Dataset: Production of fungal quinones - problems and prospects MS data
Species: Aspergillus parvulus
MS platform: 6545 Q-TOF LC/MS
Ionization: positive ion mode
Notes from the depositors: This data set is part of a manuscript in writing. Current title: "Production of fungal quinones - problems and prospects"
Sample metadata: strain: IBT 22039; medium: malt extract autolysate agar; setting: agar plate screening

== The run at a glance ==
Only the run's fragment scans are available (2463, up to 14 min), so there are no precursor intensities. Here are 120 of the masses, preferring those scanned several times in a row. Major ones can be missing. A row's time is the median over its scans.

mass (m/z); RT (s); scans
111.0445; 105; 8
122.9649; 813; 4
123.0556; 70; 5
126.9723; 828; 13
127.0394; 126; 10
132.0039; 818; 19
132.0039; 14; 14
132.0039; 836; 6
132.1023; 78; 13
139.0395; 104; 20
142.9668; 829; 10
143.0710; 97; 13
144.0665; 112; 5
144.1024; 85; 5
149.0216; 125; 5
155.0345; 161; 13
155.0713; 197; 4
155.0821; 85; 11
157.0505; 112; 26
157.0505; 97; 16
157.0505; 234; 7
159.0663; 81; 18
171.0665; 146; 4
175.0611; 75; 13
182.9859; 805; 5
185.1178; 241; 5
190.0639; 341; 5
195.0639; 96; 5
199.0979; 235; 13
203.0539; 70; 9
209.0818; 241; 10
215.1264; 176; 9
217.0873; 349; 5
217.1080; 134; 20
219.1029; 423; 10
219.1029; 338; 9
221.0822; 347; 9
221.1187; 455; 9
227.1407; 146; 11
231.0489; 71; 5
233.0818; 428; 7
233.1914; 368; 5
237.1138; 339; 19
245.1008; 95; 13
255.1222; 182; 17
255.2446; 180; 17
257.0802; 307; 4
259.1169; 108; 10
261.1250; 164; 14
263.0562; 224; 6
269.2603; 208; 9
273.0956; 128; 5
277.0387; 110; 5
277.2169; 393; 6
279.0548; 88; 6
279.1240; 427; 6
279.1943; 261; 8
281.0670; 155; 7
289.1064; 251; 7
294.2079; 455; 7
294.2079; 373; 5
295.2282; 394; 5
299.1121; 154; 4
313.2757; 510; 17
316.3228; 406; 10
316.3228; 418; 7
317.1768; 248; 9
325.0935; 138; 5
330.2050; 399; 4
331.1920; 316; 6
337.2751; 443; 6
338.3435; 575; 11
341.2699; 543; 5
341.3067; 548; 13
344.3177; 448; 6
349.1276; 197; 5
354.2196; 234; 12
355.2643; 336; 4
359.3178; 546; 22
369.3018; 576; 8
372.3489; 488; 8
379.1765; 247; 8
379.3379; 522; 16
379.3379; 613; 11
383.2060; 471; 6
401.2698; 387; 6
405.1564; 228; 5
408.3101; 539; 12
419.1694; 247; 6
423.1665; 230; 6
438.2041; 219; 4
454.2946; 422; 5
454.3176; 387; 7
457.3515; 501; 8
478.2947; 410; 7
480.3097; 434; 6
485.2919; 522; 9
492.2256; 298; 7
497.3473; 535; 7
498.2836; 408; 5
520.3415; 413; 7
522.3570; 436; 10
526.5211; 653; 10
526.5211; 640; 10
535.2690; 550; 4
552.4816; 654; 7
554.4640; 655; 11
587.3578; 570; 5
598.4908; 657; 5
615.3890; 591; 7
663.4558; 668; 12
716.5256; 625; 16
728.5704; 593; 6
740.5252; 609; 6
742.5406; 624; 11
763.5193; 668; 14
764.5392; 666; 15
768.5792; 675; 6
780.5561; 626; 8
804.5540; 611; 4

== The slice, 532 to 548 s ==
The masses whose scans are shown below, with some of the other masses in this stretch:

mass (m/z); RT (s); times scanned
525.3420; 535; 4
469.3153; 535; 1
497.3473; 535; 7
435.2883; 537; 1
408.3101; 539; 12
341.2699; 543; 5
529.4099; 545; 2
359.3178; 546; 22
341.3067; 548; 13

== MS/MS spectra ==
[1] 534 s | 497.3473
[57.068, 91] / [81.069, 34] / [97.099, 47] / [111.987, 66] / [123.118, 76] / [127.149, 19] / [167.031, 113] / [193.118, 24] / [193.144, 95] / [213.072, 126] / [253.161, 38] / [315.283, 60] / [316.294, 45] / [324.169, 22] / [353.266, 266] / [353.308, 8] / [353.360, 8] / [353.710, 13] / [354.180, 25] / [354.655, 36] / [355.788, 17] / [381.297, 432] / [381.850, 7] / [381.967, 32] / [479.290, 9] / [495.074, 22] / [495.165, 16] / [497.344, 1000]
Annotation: Fragments: 213.072 C8H14NaO5+, 167.031 C6H8NaO4+. Best ion formula, uncertain: C26H50NaO7+.

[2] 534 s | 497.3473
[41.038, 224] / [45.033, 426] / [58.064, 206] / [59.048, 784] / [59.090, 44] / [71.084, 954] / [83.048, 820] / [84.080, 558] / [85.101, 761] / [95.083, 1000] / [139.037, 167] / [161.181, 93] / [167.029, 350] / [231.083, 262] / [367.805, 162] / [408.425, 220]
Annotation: Low-mass fragments fit 85.101 C6H13+, 84.080 C5H10N+, 71.084 C5H11+, 45.033 C2H5O+, 41.038 C3H5+. Possible markers: 84.080 (lysine or pipecolate immonium).

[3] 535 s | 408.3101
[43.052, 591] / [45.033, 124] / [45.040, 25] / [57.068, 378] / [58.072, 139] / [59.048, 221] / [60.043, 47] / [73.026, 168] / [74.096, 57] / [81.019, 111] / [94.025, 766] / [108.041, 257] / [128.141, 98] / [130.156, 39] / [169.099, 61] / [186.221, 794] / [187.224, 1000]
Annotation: Low-mass fragments fit 169.099 C13H13+, 74.096 C4H12N+, 59.048 C3H7O+, 45.033 C2H5O+.

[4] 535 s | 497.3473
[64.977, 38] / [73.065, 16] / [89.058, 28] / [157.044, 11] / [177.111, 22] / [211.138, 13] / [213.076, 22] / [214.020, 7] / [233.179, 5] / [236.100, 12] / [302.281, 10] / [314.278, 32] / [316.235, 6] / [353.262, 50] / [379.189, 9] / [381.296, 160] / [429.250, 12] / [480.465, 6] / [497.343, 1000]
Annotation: Low-mass fragments fit 89.058 C4H9O2+, 73.065 C4H9O+. Possible markers: 89.058 (polyethylene glycol unit).

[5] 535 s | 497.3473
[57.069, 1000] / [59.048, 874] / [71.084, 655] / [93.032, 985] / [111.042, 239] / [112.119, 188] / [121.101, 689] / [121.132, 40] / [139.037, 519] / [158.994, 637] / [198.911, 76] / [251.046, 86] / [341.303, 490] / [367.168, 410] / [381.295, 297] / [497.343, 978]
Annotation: Low-mass fragments fit 121.101 C9H13+, 59.048 C3H7O+, 57.069 C4H9+.

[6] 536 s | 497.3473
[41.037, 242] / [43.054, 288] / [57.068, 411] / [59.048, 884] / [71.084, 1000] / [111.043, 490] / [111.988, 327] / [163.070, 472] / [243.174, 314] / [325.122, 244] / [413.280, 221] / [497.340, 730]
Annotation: Low-mass fragments fit 71.084 C5H11+, 59.048 C3H7O+, 43.054 C3H7+.

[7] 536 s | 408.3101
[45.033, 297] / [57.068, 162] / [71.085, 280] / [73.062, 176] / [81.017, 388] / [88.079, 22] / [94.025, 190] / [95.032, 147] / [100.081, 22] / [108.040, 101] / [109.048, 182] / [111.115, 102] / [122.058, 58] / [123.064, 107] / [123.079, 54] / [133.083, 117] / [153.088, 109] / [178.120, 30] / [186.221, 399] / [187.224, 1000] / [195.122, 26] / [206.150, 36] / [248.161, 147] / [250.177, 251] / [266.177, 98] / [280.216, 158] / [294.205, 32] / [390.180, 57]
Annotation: Low-mass fragments fit 111.115 C8H15+, 109.048 C3H9O4+, 71.085 C5H11+, 45.033 C2H5O+.

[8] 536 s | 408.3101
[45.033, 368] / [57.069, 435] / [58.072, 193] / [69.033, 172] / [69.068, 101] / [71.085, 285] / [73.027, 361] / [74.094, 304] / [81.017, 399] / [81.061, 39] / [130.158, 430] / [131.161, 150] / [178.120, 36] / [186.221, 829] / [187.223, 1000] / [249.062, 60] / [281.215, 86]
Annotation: Low-mass fragments fit 130.158 C8H20N+, 71.085 C5H11+, 57.069 C4H9+, 45.033 C2H5O+.

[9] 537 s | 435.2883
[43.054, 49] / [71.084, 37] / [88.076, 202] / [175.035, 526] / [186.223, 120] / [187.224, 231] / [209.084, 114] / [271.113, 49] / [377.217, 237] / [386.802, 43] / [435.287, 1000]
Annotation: Best ion formula, uncertain: C27H40NaO3+. Another ion of the same compound would help confirm this.

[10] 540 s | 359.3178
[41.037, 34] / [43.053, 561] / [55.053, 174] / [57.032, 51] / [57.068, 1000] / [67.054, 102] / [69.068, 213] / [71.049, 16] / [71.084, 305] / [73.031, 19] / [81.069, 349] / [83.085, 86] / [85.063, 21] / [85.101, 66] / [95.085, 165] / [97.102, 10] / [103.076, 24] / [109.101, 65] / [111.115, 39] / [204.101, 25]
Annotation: Assigned ions: 81.069 C6H9+, 43.053 C3H7+. C21H43O4+; most likely C21H42O4 as [M+H]+. No structure assigned. Likely class: Glycerolipids.

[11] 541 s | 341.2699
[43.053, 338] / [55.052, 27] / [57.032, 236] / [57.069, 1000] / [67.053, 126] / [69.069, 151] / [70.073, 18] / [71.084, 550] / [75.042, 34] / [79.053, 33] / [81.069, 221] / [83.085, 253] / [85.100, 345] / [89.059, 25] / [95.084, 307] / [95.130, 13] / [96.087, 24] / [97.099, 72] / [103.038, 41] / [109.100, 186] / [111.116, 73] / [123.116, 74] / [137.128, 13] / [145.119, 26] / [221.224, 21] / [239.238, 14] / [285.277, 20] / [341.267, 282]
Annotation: The ion is C20H37O4+. A better scan would help confirm this.

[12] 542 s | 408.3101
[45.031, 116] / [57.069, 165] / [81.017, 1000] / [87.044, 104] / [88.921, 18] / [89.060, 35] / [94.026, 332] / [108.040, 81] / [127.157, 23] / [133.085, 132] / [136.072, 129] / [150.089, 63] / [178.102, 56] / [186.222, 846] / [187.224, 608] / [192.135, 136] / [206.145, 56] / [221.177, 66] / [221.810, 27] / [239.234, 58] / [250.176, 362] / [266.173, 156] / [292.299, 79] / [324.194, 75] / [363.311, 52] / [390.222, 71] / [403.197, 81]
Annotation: Low-mass fragments fit 133.085 C6H13O3+, 87.044 C4H7O2+, 57.069 C4H9+.

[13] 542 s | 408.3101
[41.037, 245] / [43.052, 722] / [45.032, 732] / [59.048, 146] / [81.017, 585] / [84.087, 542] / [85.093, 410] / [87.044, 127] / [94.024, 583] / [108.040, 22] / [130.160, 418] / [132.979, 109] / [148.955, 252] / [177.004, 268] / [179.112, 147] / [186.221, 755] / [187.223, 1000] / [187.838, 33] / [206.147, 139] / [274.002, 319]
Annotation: Low-mass fragments fit 87.044 C4H7O2+, 59.048 C3H7O+.

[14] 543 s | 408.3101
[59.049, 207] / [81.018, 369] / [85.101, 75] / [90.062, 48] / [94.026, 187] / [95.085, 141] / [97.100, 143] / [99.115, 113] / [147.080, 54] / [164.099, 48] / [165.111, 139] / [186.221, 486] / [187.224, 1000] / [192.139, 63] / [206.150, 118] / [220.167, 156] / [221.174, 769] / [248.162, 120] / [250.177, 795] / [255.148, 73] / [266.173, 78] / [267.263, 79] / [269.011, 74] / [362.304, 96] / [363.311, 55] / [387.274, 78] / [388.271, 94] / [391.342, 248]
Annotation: Low-mass fragments fit 97.100 C7H13+, 95.085 C7H11+, 85.101 C6H13+, 59.049 C3H7O+.

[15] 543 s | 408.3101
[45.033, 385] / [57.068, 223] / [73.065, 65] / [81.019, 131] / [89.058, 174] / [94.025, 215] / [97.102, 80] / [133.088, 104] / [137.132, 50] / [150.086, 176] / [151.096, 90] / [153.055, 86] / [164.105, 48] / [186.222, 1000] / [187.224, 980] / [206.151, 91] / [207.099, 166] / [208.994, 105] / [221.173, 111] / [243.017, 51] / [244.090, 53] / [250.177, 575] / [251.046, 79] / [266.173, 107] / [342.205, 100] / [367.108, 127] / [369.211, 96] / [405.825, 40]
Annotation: Low-mass fragments fit 137.132 C10H17+, 73.065 C4H9O+, 45.033 C2H5O+.

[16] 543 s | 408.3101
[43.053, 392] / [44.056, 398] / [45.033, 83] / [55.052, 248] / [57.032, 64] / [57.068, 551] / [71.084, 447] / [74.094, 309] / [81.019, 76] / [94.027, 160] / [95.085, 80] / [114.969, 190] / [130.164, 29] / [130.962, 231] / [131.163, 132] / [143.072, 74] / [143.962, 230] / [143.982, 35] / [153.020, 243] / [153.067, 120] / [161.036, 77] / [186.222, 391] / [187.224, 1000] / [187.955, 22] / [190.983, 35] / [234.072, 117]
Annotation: Low-mass fragments fit 95.085 C7H11+, 57.032 C3H5O+, 45.033 C2H5O+, 43.053 C3H7+.

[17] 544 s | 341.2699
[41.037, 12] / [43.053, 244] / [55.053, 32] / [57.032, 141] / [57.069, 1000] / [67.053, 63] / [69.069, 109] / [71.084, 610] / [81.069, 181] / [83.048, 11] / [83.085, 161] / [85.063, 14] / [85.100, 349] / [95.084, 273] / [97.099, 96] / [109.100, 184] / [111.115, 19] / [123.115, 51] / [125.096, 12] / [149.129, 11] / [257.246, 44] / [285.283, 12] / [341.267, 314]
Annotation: The ion is C20H37O4+. A better scan would help confirm this.

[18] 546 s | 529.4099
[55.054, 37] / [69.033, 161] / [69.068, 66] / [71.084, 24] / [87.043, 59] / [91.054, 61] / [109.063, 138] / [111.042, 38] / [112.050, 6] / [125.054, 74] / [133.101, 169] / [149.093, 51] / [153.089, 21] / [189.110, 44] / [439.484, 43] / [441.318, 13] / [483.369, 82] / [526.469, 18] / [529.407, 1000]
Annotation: Low-mass fragments fit 133.101 C10H13+, 91.054 C7H7+, 87.043 C4H7O2+, 55.054 C4H7+. Possible markers: 91.054 (benzyl or tropylium).

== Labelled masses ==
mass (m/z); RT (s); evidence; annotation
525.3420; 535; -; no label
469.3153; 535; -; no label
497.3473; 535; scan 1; tentatively C26H50NaO7+
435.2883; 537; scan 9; tentatively C27H40NaO3+
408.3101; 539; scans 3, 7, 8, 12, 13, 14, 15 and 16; no label
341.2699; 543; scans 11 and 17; probably C20H37O4+
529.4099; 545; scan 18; no label
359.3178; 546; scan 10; probably C21H42O4 [M+H]+
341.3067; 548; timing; probably [M+H-H2O]+ of the molecule that gives 359.3178 (C21H42O4)

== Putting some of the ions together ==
- At 546 s, 2 masses probably come from one molecule, C21H42O4: 359.3178 [M+H]+ and 341.3067 [M+H-H2O]+.